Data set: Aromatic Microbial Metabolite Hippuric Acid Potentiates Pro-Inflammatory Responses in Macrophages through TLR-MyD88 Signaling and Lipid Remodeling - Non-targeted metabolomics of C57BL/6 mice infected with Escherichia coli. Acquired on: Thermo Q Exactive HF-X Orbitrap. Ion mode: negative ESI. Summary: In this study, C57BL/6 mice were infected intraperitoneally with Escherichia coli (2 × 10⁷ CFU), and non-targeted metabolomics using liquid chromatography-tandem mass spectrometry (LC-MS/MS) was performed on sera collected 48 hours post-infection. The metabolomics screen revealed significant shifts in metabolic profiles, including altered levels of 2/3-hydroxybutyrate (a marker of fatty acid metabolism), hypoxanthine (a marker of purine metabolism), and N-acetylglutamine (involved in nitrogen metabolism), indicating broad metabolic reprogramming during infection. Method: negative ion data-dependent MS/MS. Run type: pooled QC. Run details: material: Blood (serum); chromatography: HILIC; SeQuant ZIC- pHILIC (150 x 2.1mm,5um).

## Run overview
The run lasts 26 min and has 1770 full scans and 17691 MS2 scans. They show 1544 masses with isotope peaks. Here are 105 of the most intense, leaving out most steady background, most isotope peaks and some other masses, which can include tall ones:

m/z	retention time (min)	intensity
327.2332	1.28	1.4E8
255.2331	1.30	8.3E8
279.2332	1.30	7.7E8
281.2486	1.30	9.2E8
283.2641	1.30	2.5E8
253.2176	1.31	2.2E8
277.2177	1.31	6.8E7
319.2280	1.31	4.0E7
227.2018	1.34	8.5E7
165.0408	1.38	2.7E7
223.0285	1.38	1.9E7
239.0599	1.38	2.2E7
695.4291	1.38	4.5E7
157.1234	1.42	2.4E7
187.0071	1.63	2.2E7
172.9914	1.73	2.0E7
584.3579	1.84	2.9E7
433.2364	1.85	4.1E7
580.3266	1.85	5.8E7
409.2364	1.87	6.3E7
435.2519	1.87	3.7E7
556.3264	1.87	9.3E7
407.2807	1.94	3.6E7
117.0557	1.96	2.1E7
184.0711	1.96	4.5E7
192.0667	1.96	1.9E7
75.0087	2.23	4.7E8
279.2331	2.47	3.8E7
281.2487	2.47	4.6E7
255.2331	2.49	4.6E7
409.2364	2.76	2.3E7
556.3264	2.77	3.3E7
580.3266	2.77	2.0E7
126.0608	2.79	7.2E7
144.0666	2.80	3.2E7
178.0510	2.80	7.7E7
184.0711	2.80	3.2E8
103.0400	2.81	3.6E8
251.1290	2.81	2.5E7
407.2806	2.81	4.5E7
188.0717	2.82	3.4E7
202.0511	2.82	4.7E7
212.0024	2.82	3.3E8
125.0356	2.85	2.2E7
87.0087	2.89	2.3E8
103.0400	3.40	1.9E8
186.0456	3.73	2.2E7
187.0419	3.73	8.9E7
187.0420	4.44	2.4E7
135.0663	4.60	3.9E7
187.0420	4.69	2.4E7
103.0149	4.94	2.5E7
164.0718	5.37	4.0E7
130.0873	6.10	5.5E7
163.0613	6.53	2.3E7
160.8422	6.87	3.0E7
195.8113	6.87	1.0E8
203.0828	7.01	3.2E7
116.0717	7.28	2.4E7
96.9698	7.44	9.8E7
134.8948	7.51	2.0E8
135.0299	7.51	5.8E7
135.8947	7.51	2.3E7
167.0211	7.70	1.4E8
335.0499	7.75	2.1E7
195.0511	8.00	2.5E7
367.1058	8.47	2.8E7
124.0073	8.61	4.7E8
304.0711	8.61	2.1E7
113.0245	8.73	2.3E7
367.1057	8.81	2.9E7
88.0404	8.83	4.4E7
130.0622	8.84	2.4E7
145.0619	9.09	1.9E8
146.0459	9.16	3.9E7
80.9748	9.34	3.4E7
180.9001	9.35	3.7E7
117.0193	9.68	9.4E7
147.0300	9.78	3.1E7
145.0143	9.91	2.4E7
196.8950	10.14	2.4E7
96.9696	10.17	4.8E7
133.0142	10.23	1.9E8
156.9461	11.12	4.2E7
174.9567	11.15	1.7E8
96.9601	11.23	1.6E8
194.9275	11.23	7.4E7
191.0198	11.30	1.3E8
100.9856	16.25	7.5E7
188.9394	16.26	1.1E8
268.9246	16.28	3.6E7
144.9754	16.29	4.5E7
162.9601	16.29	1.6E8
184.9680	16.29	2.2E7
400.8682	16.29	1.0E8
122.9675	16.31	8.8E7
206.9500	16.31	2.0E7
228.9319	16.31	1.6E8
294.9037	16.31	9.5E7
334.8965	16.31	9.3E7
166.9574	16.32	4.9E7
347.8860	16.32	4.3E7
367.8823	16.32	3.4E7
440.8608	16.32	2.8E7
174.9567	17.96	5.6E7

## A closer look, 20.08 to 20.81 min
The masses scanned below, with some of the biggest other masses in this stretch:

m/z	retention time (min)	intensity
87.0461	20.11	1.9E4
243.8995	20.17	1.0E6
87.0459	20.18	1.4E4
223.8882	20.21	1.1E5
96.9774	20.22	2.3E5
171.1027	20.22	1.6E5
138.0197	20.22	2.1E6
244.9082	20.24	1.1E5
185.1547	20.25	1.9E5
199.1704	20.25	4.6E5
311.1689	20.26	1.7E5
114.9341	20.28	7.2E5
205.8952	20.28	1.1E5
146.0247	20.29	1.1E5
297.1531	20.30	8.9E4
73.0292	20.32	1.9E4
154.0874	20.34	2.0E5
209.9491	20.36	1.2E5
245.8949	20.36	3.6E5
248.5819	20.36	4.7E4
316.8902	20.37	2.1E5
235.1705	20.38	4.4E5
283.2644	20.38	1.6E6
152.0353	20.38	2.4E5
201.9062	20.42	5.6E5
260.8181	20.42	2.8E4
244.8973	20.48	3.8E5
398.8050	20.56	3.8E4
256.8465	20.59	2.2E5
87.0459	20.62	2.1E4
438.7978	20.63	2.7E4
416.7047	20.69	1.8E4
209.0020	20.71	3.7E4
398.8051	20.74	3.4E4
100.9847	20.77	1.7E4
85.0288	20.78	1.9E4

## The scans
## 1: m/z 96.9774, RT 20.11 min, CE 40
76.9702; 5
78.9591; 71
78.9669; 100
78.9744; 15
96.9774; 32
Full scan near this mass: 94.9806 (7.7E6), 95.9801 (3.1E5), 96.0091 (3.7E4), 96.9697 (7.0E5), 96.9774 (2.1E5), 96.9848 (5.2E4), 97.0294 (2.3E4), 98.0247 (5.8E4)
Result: Likely inorganic or metal-containing ion. The spectrum may be mixed.

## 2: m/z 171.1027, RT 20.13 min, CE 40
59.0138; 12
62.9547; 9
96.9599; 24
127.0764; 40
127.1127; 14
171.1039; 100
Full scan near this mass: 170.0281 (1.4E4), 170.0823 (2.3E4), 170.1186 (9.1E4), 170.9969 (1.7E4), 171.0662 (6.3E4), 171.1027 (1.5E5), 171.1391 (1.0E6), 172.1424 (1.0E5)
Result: The ion is C9H15O3-.
Fragment ions:
  171.1039: C9H15O3- (precursor)
  127.1127: C8H15O-
  127.0764: C7H11O2-
  59.0138: C2H3O2-

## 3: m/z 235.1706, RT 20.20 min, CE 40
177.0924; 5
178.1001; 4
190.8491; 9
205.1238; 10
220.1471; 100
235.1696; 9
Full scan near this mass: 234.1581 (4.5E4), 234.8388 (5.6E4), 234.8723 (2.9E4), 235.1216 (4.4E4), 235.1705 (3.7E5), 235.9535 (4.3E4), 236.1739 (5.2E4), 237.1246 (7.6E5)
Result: C15H23O2-; most likely C15H24O2 as [M-H]-. No structure assigned.
Candidates for C15H24O2 [M-H]-, with the chance of each:
  31% 2,6-di-tert-butyl-4-methoxyphenol, COc1cc(C(C)(C)C)c(O)c(C(C)(C)C)c1
  16% 2,5-Di-tert-butyl-4-methoxyphenol, COc1cc(C(C)(C)C)c(O)cc1C(C)(C)C
  53% something else
Fragment ions:
  235.1696: C15H23O2- (precursor)
  220.1471: C14H20O2-•
  205.1238: C13H17O2-
  177.0924: C11H13O2-

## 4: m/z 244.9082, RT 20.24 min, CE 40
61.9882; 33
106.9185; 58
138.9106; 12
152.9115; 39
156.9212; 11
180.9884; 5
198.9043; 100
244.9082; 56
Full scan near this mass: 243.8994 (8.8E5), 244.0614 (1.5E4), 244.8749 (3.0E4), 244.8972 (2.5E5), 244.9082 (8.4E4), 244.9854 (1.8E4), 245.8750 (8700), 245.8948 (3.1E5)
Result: Likely inorganic or metal-containing ion. The spectrum may be mixed.

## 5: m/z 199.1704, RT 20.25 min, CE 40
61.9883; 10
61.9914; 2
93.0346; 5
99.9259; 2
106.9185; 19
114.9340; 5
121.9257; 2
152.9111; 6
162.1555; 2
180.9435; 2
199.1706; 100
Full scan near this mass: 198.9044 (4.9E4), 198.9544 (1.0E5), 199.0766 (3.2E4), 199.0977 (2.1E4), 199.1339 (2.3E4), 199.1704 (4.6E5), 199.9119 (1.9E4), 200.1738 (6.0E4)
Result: Tentative composition C12H23O2-.

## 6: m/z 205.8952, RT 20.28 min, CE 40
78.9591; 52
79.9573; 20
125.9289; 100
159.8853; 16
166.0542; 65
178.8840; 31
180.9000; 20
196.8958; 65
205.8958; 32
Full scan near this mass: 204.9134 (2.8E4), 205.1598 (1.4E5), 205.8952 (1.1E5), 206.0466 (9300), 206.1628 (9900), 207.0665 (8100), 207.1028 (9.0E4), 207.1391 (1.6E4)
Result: Likely inorganic or metal-containing ion.

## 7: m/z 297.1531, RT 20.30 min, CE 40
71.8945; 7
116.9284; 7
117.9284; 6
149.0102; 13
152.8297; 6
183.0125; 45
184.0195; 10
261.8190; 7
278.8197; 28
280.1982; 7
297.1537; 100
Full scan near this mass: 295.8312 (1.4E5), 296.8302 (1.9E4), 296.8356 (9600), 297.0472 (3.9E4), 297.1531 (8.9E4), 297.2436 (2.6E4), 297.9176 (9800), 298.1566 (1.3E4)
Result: Tentative composition C16H25O3S-. This spectrum alone may not be enough to confirm it. The spectrum may be mixed.

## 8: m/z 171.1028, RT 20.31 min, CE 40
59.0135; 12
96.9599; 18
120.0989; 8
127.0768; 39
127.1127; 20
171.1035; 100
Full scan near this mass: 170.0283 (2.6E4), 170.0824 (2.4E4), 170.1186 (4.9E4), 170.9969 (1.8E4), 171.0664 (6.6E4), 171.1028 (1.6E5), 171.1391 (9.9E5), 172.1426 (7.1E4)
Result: The ion is C9H15O3-.
Fragment ions:
  171.1035: C9H15O3- (precursor)
  127.1127: C8H15O-
  127.0768: C7H11O2-
  59.0135: C2H3O2-

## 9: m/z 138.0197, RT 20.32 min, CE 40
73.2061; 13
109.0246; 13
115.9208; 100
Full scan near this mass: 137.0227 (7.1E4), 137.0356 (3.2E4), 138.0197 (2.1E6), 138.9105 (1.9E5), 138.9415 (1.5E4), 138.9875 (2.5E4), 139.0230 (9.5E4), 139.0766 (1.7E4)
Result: Tentative composition C6H4NO3-. Some main peaks are unassigned, so the spectrum may be mixed.

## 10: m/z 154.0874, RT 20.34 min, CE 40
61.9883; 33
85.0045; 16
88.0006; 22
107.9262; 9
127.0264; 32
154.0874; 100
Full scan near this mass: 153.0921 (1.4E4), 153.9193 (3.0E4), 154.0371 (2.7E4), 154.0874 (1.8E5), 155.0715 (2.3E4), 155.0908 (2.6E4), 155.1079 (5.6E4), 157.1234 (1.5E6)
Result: Tentative composition C8H12NO2-.

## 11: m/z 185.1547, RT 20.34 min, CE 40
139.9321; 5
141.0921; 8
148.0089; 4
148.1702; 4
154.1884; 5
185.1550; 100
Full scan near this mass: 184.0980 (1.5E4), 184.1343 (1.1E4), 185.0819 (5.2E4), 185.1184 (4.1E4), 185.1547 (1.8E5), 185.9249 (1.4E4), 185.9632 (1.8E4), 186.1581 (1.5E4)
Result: The ion is C11H21O2-.

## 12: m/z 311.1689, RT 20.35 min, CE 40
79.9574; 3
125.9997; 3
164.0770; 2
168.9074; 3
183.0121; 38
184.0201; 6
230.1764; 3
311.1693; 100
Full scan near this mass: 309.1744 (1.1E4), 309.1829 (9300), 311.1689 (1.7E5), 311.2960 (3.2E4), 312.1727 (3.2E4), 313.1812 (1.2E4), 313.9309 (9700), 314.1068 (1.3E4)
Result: C17H27O3S-; most likely C17H28O3S as [M-H]-. No structure assigned.
Candidates for C17H28O3S [M-H]-, with the chance of each:
  13% 4-undecan-3-ylbenzenesulfonic acid, CCCCCCCCC(CC)c1ccc(S(=O)(=O)O)cc1
  11% 4-undecan-6-ylbenzenesulfonic acid, CCCCCC(CCCCC)c1ccc(S(=O)(=O)O)cc1
  7% C11-LAS, CCCCCCC(CCCC)c1ccc(S(=O)(=O)O)cc1
  7% 4-undecan-2-ylbenzenesulfonic acid, CCCCCCCCCC(C)c1ccc(S(=O)(=O)O)cc1
  62% something else
Fragment ions:
  311.1693: C17H27O3S- (precursor)
  184.0201: C8H8O3S-•
  183.0121: C8H7O3S-

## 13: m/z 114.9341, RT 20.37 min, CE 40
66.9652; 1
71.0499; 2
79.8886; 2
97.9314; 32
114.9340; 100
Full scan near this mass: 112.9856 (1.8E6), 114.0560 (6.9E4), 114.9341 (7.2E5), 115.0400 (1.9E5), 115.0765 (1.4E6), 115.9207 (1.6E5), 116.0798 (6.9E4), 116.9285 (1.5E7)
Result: Likely inorganic or metal-containing ion. The spectrum may be mixed.

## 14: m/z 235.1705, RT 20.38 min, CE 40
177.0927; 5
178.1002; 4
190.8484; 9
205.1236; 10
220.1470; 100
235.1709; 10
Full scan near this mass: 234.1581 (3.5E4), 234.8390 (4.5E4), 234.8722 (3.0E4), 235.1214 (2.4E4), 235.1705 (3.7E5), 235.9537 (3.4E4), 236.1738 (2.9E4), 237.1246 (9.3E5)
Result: C15H23O2-; most likely C15H24O2 as [M-H]-. No structure assigned.
Candidates for C15H24O2 [M-H]-, with the chance of each:
  31% 2,6-di-tert-butyl-4-methoxyphenol, COc1cc(C(C)(C)C)c(O)c(C(C)(C)C)c1
  16% 2,5-Di-tert-butyl-4-methoxyphenol, COc1cc(C(C)(C)C)c(O)cc1C(C)(C)C
  53% something else
Fragment ions:
  235.1709: C15H23O2- (precursor)
  220.1470: C14H20O2-•
  205.1236: C13H17O2-
  177.0927: C11H13O2-

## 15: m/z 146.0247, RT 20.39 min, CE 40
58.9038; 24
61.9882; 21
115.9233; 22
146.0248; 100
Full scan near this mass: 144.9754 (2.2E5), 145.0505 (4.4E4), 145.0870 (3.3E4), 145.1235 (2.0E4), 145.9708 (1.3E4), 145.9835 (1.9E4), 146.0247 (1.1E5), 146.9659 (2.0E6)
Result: Tentative composition C8H4NO2-.

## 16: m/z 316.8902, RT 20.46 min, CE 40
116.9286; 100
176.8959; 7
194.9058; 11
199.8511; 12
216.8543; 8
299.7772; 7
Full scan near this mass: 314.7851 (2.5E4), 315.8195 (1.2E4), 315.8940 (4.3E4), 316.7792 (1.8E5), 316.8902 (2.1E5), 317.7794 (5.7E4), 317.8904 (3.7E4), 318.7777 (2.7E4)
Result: Likely inorganic or metal-containing ion.

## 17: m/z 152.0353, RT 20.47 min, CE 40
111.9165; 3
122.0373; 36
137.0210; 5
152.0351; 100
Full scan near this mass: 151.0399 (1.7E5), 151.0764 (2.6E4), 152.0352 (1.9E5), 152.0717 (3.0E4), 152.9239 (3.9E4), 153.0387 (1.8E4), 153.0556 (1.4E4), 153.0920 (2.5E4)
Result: C7H6NO3-; most likely C7H7NO3 as [M-H]-. No structure assigned.

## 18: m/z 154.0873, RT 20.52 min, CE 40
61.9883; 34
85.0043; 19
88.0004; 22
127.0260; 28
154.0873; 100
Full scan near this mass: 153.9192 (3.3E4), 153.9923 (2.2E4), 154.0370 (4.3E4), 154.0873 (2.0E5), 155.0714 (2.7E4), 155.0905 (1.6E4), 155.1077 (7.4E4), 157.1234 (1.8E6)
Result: Tentative composition C8H12NO2-.

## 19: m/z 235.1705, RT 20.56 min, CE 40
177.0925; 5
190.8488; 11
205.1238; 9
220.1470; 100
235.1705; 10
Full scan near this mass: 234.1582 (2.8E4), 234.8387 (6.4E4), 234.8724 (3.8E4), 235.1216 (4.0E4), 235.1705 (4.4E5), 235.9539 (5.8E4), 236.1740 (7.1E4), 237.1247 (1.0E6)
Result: C15H23O2-; most likely C15H24O2 as [M-H]-. No structure assigned. Likely class: Phenols.
Candidates for C15H24O2 [M-H]-, with the chance of each:
  31% 2,6-di-tert-butyl-4-methoxyphenol, COc1cc(C(C)(C)C)c(O)c(C(C)(C)C)c1
  16% 2,5-Di-tert-butyl-4-methoxyphenol, COc1cc(C(C)(C)C)c(O)cc1C(C)(C)C
  53% something else
Fragment ions:
  235.1705: C15H23O2- (precursor)
  220.1470: C14H20O2-•
  205.1238: C13H17O2-
  177.0925: C11H13O2-

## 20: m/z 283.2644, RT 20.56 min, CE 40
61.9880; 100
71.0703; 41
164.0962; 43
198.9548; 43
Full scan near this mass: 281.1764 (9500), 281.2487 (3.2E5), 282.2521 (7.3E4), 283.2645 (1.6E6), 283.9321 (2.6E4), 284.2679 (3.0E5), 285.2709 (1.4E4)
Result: The ion is C18H35O2-. Some main peaks are unassigned, so the spectrum may be mixed.

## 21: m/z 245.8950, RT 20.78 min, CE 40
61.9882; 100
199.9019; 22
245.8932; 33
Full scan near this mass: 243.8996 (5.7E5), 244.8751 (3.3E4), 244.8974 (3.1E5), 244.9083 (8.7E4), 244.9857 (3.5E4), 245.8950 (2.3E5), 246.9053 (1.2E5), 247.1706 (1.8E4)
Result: Likely inorganic or metal-containing ion. A better scan would help confirm this.

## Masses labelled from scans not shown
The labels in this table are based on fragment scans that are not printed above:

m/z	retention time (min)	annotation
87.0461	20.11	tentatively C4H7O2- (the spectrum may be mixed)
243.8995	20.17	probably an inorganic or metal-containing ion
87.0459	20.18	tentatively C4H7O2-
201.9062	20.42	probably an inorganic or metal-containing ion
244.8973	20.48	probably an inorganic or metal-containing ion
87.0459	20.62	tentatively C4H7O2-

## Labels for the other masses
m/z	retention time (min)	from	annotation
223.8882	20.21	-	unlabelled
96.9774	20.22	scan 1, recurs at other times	probably an inorganic or metal-containing ion (perhaps background, or a peak's tail)
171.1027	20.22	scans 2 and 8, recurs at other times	C9H15O3- (perhaps background, or a peak's tail)
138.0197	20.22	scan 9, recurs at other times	tentatively C6H4NO3- (the spectrum may be mixed) (perhaps background, or a peak's tail)
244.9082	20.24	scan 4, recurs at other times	probably an inorganic or metal-containing ion (perhaps background, or a peak's tail)
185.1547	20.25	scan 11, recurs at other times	probably C11H21O2- (perhaps background, or a peak's tail)
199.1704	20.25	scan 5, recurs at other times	tentatively C12H23O2- (perhaps background, or a peak's tail)
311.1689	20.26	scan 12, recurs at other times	probably C17H28O3S [M-H]- (perhaps background, or a peak's tail)
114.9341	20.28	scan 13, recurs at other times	probably an inorganic or metal-containing ion (perhaps background, or a peak's tail)
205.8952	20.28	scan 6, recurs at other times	probably an inorganic or metal-containing ion (perhaps background, or a peak's tail)
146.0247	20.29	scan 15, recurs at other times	tentatively C8H4NO2- (perhaps background, or a peak's tail)
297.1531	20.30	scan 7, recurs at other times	tentatively C16H25O3S- (the spectrum may be mixed) (perhaps background, or a peak's tail)
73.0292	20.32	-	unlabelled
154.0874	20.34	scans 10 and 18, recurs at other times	tentatively C8H12NO2- (perhaps background, or a peak's tail)
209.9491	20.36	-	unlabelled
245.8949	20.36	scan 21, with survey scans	probably an isotope peak of 243.8995
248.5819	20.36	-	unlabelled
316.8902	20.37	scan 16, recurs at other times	probably an inorganic or metal-containing ion (perhaps background, or a peak's tail)
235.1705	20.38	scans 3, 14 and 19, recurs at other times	probably C15H24O2 [M-H]- (perhaps background, or a peak's tail)
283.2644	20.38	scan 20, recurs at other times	probably C18H35O2- (the spectrum may be mixed) (perhaps background, or a peak's tail)
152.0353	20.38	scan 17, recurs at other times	probably C7H7NO3 [M-H]- (perhaps background, or a peak's tail)
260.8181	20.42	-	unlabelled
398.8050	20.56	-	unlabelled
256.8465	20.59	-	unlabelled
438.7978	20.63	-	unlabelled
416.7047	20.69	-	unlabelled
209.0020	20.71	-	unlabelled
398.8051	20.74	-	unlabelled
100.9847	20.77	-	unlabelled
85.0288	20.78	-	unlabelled